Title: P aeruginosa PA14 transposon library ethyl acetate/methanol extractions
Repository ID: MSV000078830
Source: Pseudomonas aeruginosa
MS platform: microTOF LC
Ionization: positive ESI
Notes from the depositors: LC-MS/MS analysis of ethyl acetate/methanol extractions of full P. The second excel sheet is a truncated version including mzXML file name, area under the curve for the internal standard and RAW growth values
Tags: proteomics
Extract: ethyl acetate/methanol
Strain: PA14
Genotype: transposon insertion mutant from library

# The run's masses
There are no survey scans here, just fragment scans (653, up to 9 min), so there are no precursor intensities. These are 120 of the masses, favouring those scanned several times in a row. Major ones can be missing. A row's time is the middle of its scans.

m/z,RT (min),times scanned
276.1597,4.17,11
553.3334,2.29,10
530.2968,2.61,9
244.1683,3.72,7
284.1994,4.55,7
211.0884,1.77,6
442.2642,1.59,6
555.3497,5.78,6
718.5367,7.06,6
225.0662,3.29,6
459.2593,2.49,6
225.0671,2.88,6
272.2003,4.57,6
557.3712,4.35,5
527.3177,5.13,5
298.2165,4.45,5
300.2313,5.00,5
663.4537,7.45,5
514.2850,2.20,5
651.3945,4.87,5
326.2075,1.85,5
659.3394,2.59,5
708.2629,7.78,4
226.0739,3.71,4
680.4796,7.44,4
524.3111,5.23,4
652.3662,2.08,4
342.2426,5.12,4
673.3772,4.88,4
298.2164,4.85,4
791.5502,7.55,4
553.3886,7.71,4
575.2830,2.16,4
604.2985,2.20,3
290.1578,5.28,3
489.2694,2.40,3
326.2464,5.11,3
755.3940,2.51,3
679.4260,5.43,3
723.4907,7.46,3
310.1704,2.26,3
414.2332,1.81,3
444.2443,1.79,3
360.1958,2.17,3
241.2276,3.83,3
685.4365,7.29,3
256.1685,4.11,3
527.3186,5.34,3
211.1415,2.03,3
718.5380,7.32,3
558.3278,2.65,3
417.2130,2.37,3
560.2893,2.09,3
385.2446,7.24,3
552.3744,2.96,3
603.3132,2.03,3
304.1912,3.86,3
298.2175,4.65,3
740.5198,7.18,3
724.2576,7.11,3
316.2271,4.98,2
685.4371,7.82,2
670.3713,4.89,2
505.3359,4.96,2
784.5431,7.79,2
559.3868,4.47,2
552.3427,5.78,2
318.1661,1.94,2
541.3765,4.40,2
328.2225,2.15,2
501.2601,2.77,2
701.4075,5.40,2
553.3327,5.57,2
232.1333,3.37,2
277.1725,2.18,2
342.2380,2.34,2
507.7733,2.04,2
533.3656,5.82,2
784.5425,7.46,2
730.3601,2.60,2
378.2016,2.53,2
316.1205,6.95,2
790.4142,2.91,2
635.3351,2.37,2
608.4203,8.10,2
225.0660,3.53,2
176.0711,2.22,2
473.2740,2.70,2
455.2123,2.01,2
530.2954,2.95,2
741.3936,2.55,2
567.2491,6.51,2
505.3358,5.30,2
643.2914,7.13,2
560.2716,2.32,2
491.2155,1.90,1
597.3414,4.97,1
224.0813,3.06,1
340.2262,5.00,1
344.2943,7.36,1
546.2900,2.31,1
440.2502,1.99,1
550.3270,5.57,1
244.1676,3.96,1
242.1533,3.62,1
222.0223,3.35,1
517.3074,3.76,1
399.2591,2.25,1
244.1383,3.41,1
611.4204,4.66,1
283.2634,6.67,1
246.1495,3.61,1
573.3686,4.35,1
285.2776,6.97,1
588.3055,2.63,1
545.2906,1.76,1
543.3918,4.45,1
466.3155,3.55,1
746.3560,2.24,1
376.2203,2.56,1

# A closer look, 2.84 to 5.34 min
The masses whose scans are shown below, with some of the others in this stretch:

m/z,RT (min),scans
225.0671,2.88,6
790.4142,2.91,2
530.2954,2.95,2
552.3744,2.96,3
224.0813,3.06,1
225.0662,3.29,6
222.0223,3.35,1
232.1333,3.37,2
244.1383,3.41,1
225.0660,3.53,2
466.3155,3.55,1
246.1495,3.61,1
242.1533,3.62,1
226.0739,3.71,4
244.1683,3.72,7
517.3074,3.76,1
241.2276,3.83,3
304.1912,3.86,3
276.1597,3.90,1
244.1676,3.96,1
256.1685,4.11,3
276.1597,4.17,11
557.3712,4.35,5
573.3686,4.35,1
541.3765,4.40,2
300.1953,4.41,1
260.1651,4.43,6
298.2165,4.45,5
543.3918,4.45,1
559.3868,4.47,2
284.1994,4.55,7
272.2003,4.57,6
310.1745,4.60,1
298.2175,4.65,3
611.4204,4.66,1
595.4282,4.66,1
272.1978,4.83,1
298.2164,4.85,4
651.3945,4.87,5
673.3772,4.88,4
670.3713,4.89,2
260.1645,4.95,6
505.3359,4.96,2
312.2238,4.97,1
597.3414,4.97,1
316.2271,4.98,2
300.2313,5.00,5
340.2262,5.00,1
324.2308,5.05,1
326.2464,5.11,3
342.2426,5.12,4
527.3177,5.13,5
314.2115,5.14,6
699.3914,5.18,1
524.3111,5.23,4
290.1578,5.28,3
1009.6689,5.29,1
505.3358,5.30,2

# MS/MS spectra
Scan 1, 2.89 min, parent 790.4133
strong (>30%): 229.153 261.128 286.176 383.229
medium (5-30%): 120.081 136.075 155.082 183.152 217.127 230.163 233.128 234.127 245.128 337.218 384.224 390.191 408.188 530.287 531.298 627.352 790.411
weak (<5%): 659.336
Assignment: Tentatively CCC(C)C(NC(=O)C1CCCN1C(=O)CNC(=O)C1CCCN1C(=O)C(Cc1ccccc1)NC(=O)C1CCCN1C(=O)C(N)Cc1ccc(O)cc1)C(=O)O or a related isomer (C41H55N7O9, [M+H]+). Estimated probability 0.67.
Peaks:
  m/z 790.411 C41H56N7O9+ precursor
  m/z 245.128 C14H17N2O2+
  m/z 234.127 C17H16N+
  m/z 233.128 C13H17N2O2+
  m/z 229.153 C11H21N2O3+
  m/z 155.082 C7H11N2O2+
  m/z 136.075 C8H10NO+
  m/z 120.081 C8H10N+

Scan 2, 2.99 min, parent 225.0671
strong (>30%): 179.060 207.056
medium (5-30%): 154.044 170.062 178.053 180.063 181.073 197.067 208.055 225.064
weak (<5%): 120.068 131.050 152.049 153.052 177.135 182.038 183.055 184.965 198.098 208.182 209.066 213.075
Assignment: [M+H]+ of C13H8N2O2: phenazine-1-carboxylic acid, O=C(O)c1cccc2nc3ccccc3nc12. Estimated probability 0.93. Class: Diazanaphthalenes. This scan alone may not settle the call.
Candidates for C13H8N2O2 [M+H]+, with the chance of each:
  phenazine-1-carboxylic acid, O=C(O)c1cccc2nc3ccccc3nc12: 0.93
  something else: 0.07
Peaks:
  m/z 225.064 C13H9N2O2+ precursor
  m/z 207.056 C13H7N2O+
  m/z 179.060 C12H7N2+
  m/z 170.062 C11H8NO+

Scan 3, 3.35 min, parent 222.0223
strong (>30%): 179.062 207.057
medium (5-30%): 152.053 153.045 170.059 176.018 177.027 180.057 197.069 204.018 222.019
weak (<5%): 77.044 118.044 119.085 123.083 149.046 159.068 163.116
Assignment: Reads as metal adduct ion. This scan alone may not settle the call. Estimated probability 0.53.

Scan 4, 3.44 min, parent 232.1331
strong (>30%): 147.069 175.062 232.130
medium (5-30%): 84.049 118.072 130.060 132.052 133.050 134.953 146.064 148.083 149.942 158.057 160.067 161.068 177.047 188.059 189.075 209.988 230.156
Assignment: Ion C14H18NO2+, likely [M+H]+ of C14H17NO2; structure open. Estimated probability 0.75.

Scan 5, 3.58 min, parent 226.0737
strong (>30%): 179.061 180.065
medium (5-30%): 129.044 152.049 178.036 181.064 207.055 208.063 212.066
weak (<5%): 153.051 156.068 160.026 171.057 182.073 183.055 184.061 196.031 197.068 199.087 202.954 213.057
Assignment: Probably not a sample metabolite as such: calcium adduct ion, CaC6H18O6+. This scan alone may not settle the call. Estimated probability 0.79.

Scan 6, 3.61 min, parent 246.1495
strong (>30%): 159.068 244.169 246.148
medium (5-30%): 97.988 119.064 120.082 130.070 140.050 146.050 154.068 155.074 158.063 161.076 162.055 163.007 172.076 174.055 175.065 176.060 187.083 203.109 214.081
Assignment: Ion C15H20NO2+, likely [M+H]+ of C15H19NO2; structure open. This scan alone may not settle the call. Estimated probability 0.75.
Candidates for C15H19NO2 [M+H]+, with the chance of each:
  2-hexyl-1-hydroxyquinolin-4-one, CCCCCCc1cc(=O)c2ccccc2n1O: 0.12
  2-(4-ethoxybutyl)-1H-quinolin-4-one, CCOCCCCc1cc(=O)c2ccccc2[nH]1: 0.05
  something else: 0.83
Peaks:
  m/z 246.148 C15H20NO2+ precursor
  m/z 203.109 C13H15O2+
  m/z 174.055 C10H8NO2+
  m/z 172.076 C11H10NO+
  m/z 162.055 C9H8NO2+
  m/z 120.082 C8H10N+

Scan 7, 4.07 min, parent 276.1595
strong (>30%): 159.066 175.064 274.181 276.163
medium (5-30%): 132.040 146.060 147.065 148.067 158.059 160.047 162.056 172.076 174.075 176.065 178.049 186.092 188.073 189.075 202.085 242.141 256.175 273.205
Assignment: Ion C16H22NO3+, likely [M+H]+ of C16H21NO3; structure open.

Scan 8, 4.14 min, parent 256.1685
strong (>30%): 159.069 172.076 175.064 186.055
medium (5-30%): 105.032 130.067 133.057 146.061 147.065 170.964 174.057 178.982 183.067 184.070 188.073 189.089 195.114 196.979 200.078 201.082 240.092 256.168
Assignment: The ion is C17H22NO+. Possibly formed in the source. Much of the strong signal is not assigned to this ion.

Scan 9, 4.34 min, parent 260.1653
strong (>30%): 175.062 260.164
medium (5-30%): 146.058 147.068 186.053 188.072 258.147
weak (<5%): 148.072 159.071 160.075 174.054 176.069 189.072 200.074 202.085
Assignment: Ion C16H22NO2+, likely [M+H]+ of C16H21NO2; structure open. Estimated probability 0.78.
Candidates for C16H21NO2 [M+H]+, with the chance of each:
  2-heptyl-3-hydroxy-4(1H)-Quinolone, CCCCCCCc1nc2ccccc2c(O)c1O: 0.39
  something else: 0.61
Peaks:
  m/z 260.164 C16H22NO2+ precursor
  m/z 202.085 C12H12NO2+
  m/z 188.072 C11H10NO2+
  m/z 176.069 C10H10NO2+
  m/z 174.054 C10H8NO2+
  m/z 146.058 C9H8NO+

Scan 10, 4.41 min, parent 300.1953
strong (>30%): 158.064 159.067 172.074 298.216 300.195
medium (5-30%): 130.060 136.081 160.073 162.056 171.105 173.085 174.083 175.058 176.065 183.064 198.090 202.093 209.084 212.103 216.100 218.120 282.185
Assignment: Ion C19H26NO2+, likely [M+H]+ of C19H25NO2; structure open. Much of the strong signal is not assigned to this ion.

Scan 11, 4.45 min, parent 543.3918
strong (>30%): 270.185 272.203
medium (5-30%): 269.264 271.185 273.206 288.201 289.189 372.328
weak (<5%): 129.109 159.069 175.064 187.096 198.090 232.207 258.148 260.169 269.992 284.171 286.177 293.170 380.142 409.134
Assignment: Ion formula probably C36H51N2O2+. Estimated probability 0.87.
Peaks:
  m/z 372.328 C25H42NO+
  m/z 289.189 C17H25N2O2+
  m/z 286.177 C18H24NO2+
  m/z 272.203 C18H26NO+
  m/z 270.185 C18H24NO+

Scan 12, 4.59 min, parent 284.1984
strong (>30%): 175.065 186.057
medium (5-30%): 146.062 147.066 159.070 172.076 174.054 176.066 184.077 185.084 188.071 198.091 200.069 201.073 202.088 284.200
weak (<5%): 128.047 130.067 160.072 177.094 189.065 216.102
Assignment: Ion formula probably C19H26NO+. Much of the strong signal is not assigned to this ion.

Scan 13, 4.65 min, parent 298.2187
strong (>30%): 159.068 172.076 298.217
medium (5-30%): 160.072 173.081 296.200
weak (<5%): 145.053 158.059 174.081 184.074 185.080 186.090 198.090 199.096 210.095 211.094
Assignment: Tentatively CCCCCCCCC=CCc1cc(=O)c2ccccc2[nH]1 or a related isomer (C20H27NO, [M+H]+). Estimated probability 0.53. Class: Quinolines and derivatives.
Peaks:
  m/z 298.217 C20H28NO+ precursor
  m/z 198.090 C13H12NO+
  m/z 186.090 C12H12NO+
  m/z 172.076 C11H10NO+
  m/z 158.059 C10H8NO+

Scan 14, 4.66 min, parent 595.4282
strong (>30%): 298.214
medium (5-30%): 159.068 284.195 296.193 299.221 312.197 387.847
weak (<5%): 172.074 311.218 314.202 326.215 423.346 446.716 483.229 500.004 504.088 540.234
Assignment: Comes out with scan 13, and the two masses fit one molecule, C20H27NO, as [M+H]+ there and [2M+H]+ here. That would make the ion C40H55N2O2+.
Peaks:
  m/z 312.197 C20H26NO2+
  m/z 298.214 C20H28NO+

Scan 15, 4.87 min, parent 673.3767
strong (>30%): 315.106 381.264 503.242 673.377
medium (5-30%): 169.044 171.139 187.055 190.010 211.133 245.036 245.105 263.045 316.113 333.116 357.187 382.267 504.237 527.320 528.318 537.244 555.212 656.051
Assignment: Tentatively Rha-Rha-C10-C10, CCCCCCCC(CC(=O)O)OC(=O)CC(CCCCCCC)OC1OC(C)C(O)C(O)C1OC1OC(C)C(O)C(O)C1O or a related isomer (C32H58O13, [M+Na]+). Estimated probability 0.63. Class: Fatty Acyls.
Peaks:
  m/z 673.377 C32H58NaO13+ precursor
  m/z 527.320 C26H48NaO9+
  m/z 503.242 C22H40NaO11+
  m/z 245.105 C11H17O6+
  m/z 211.133 C12H19O3+
  m/z 171.139 C10H19O2+

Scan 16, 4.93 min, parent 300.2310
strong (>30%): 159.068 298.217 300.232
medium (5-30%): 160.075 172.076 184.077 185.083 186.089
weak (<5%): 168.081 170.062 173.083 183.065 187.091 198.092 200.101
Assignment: The ion is C20H30NO+.

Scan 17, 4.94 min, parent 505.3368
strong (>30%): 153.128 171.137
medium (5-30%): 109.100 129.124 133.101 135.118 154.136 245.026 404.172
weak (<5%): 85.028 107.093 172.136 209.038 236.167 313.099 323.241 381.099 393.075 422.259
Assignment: Likely Rha-C10-C10, CCCCCCCC(CC(=O)O)OC(=O)CC(CCCCCCC)OC1OC(C)C(O)C(O)C1O or a close isomer (C26H48O9, [M+H]+). Estimated probability 0.79. Class: Fatty Acyls.
Peaks:
  m/z 171.137 C10H19O2+
  m/z 153.128 C10H17O+
  m/z 135.118 C10H15+
  m/z 133.101 C10H13+
  m/z 109.100 C8H13+
  m/z 85.028 C4H5O2+

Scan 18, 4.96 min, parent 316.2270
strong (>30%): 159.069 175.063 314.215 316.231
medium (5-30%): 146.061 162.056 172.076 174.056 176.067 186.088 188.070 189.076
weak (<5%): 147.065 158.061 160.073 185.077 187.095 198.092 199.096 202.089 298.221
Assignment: Ion C20H30NO2+, likely [M+H]+ of C20H29NO2; structure open. Estimated probability 0.98. Class: Quinolines and derivatives.
Candidates for C20H29NO2 [M+H]+, with the chance of each:
  1-hydroxy-2-undecylquinolin-4-one, CCCCCCCCCCCc1cc(=O)c2ccccc2n1O: 0.50
  3-hydroxy-2-undecyl-1H-quinolin-4-one, CCCCCCCCCCCc1[nH]c2ccccc2c(=O)c1O: 0.07
  2-decyl-1-hydroxy-3-methylquinolin-4-one, CCCCCCCCCCc1c(C)c(=O)c2ccccc2n1O: 0.04
  something else: 0.39
Peaks:
  m/z 316.231 C20H30NO2+ precursor
  m/z 188.070 C11H10NO2+
  m/z 174.056 C10H8NO2+
  m/z 172.076 C11H10NO+
  m/z 162.056 C9H8NO2+
  m/z 146.061 C9H8NO+

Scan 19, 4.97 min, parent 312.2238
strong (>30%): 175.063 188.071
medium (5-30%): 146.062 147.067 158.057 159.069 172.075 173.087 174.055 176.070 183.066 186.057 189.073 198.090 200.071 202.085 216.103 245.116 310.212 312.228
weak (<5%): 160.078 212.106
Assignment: Probably not a sample metabolite as such: calcium adduct ion, CaC16H34NO2+. Estimated probability 0.52.

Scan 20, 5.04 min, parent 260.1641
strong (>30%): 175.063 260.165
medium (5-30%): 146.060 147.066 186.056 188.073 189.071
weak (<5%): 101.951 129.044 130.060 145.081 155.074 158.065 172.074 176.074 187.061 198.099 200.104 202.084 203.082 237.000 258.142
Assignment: Ion C16H22NO2+, likely [M+H]+ of C16H21NO2; structure open. Estimated probability 0.73.
Candidates for C16H21NO2 [M+H]+, with the chance of each:
  2-heptyl-3-hydroxy-4(1H)-Quinolone, CCCCCCCc1nc2ccccc2c(O)c1O: 0.36
  something else: 0.64
Peaks:
  m/z 260.165 C16H22NO2+ precursor
  m/z 188.073 C11H10NO2+
  m/z 172.074 C11H10NO+
  m/z 146.060 C9H8NO+

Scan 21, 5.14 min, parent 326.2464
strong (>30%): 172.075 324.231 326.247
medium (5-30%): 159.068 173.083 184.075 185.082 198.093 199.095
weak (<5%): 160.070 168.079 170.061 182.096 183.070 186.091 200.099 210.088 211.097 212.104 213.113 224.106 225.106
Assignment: Ion C22H32NO+, likely [M+H]+ of C22H31NO; structure open. Estimated probability 0.97. Class: Quinolines and derivatives.
Peaks:
  m/z 326.247 C22H32NO+ precursor
  m/z 198.093 C13H12NO+
  m/z 186.091 C12H12NO+
  m/z 184.075 C12H10NO+
  m/z 182.096 C13H12N+
  m/z 172.075 C11H10NO+
  m/z 170.061 C11H8NO+

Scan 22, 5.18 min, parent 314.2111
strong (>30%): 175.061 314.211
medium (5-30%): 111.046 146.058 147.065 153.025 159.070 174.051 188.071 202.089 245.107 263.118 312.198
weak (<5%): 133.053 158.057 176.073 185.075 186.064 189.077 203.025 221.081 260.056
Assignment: Ion C20H28NO2+, likely [M+H]+ of C20H27NO2; structure open. Estimated probability 0.84. Class: Quinolines and derivatives.
Candidates for C20H27NO2 [M+H]+, with the chance of each:
  1-hydroxy-2-[(Z)-undec-4-enyl]quinolin-4-one, CCCCCCC=CCCCc1cc(=O)c2ccccc2n1O: 0.38
  1-methoxy-3-methyl-2-[(E)-non-2-enyl]quinolin-4-one, CCCCCCC=CCc1c(C)c(=O)c2ccccc2n1OC: 0.05
  something else: 0.57
Peaks:
  m/z 314.211 C20H28NO2+ precursor
  m/z 188.071 C11H10NO2+

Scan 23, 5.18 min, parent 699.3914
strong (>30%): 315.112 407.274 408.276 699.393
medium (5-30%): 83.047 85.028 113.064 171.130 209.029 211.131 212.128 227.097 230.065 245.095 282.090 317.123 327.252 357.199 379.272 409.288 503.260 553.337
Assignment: Ion C34H60NaO13+, likely [M+Na]+ of C34H60O13; structure open. Estimated probability 0.87. Class: Fatty Acyls. This scan alone may not settle the call.
Candidates for C34H60O13 [M+Na]+, with the chance of each:
  CCCCCCCC=CC(CC(=O)O)OC(=O)CC(CCCCCCC)OC1OC(C)C(O)C(O)C1OC1OC(C)C(O)C(O)C1O (in silico): 0.10
  something else: 0.90
Peaks:
  m/z 699.393 C34H60NaO13+ precursor
  m/z 409.288 C22H42NaO5+
  m/z 407.274 C22H40NaO5+
  m/z 379.272 C19H39O7+
  m/z 83.047 C3H8NaO+

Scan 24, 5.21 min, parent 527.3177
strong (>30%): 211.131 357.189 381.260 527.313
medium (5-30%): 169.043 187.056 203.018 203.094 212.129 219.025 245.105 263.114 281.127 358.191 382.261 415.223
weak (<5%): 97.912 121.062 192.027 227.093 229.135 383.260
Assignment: Likely Rha-C10-C10, CCCCCCCC(CC(=O)O)OC(=O)CC(CCCCCCC)OC1OC(C)C(O)C(O)C1O or a close isomer (C26H48O9, [M+Na]+). Estimated probability 0.77. Class: Fatty Acyls.
Peaks:
  m/z 527.313 C26H48NaO9+ precursor
  m/z 381.260 C20H38NaO5+
  m/z 263.114 C11H19O7+
  m/z 227.093 C11H15O5+
  m/z 121.062 C6H10NaO+

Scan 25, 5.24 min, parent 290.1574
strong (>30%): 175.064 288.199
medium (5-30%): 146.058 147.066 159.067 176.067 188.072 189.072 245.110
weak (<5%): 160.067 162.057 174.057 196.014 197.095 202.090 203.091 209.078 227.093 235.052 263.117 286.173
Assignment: Probably not a sample metabolite as such: calcium adduct ion, CaC13H29NOCl+. Estimated probability 0.60.

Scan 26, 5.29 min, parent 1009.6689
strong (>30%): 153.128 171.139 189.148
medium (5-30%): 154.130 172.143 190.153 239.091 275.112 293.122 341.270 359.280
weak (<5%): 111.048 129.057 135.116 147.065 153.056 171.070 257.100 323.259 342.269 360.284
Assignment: Ion formula probably C52H97O18+. Estimated probability 0.71.
Peaks:
  m/z 359.280 C20H39O5+
  m/z 341.270 C20H37O4+
  m/z 293.122 C12H21O8+
  m/z 275.112 C12H19O7+
  m/z 257.100 C12H17O6+
  m/z 239.091 C12H15O5+
  m/z 189.148 C10H21O3+
  m/z 171.139 C10H19O2+
  m/z 153.128 C10H17O+
  m/z 135.116 C10H15+

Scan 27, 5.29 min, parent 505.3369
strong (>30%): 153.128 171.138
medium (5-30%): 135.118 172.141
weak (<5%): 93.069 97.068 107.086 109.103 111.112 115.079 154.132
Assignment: Likely Rha-C10-C10, CCCCCCCC(CC(=O)O)OC(=O)CC(CCCCCCC)OC1OC(C)C(O)C(O)C1O or a close isomer (C26H48O9, [M+H]+). Estimated probability 0.79. Class: Fatty Acyls.
Peaks:
  m/z 171.138 C10H19O2+
  m/z 153.128 C10H17O+
  m/z 135.118 C10H15+
  m/z 107.086 C8H11+

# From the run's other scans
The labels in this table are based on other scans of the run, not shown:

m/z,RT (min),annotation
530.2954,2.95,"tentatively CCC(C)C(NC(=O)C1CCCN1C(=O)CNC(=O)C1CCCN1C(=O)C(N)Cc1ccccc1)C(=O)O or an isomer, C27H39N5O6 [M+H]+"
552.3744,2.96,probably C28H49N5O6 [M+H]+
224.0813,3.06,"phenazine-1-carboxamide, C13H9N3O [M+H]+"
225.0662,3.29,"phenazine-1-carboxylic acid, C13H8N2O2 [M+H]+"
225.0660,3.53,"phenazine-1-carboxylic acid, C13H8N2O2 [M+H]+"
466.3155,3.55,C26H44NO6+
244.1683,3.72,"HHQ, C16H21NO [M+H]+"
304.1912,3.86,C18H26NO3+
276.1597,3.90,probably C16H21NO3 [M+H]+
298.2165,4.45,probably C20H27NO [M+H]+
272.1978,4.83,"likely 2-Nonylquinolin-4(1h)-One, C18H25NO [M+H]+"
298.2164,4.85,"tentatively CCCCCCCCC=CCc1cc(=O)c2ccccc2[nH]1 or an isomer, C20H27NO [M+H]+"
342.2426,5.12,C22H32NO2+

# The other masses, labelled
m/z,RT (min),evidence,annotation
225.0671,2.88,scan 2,"likely phenazine-1-carboxylic acid, C13H8N2O2 [M+H]+"
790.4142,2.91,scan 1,"tentatively CCC(C)C(NC(=O)C1CCCN1C(=O)CNC(=O)C1CCCN1C(=O)C(Cc1ccccc1)NC(=O)C1CCCN1C(=O)C(N)Cc1ccc(O)cc1)C(=O)O or an isomer, C41H55N7O9 [M+H]+"
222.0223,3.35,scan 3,probably a metal adduct ion
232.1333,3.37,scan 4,probably C14H17NO2 [M+H]+
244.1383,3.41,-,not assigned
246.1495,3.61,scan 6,probably C15H19NO2 [M+H]+
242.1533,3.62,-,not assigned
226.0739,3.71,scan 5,probably a calcium adduct ion
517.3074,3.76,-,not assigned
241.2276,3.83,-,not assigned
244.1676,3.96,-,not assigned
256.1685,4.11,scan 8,probably C17H22NO+ (the spectrum may be mixed)
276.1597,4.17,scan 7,probably C16H21NO3 [M+H]+
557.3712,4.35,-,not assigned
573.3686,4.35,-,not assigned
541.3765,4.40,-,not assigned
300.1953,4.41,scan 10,probably C19H25NO2 [M+H]+ (the spectrum may be mixed)
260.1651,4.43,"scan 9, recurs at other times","probably C16H21NO2 [M+H]+ (perhaps background, or a peak's tail)"
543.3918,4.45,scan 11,tentatively C36H51N2O2+
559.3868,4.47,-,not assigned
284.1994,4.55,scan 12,tentatively C19H26NO+ (the spectrum may be mixed)
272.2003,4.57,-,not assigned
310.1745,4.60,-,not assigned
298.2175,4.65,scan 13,"tentatively CCCCCCCCC=CCc1cc(=O)c2ccccc2[nH]1 or an isomer, C20H27NO [M+H]+"
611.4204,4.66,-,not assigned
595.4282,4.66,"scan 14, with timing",probably [2M+H]+ of the molecule that gives 298.2175 (tentatively CCCCCCCCC=CCc1cc(=O)c2ccccc2[nH]1 or an isomer)
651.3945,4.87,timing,probably [M+H]+ of the molecule that gives 673.3772 (tentatively Rha-Rha-C10-C10 or an isomer)
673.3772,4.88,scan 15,"tentatively Rha-Rha-C10-C10 or an isomer, C32H58O13 [M+Na]+"
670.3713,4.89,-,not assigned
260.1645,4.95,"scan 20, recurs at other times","probably C16H21NO2 [M+H]+ (perhaps background, or a peak's tail)"
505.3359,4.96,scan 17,"likely Rha-C10-C10 or an isomer, C26H48O9 [M+H]+"
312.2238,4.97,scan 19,probably a calcium adduct ion
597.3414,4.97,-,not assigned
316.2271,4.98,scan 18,probably C20H29NO2 [M+H]+
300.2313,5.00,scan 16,probably C20H30NO+
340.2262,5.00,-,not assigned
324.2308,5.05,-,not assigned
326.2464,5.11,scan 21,probably C22H31NO [M+H]+
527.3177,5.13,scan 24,"likely Rha-C10-C10 or an isomer, C26H48O9 [M+Na]+"
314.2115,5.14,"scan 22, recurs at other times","probably C20H27NO2 [M+H]+ (perhaps background, or a peak's tail)"
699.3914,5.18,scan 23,probably C34H60O13 [M+Na]+
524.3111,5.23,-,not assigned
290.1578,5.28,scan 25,probably a calcium adduct ion
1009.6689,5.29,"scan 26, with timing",probably [2M+H]+ of the molecule that gives 505.3358 (likely Rha-C10-C10 or an isomer)
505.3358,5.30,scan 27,"likely Rha-C10-C10 or an isomer, C26H48O9 [M+H]+"

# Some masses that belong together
- At 4.65 min, 2 masses probably come from one molecule, tentatively CCCCCCCCC=CCc1cc(=O)c2ccccc2[nH]1 or an isomer (C20H27NO): 298.2175 [M+H]+ and 595.4282 [2M+H]+.
- At 4.88 min, 2 masses probably come from one molecule, tentatively Rha-Rha-C10-C10 or an isomer (C32H58O13): 673.3772 [M+Na]+ and 651.3945 [M+H]+.
- At 5.30 min, 2 masses probably come from one molecule, likely Rha-C10-C10 or an isomer (C26H48O9): 505.3358 [M+H]+ and 1009.6689 [2M+H]+.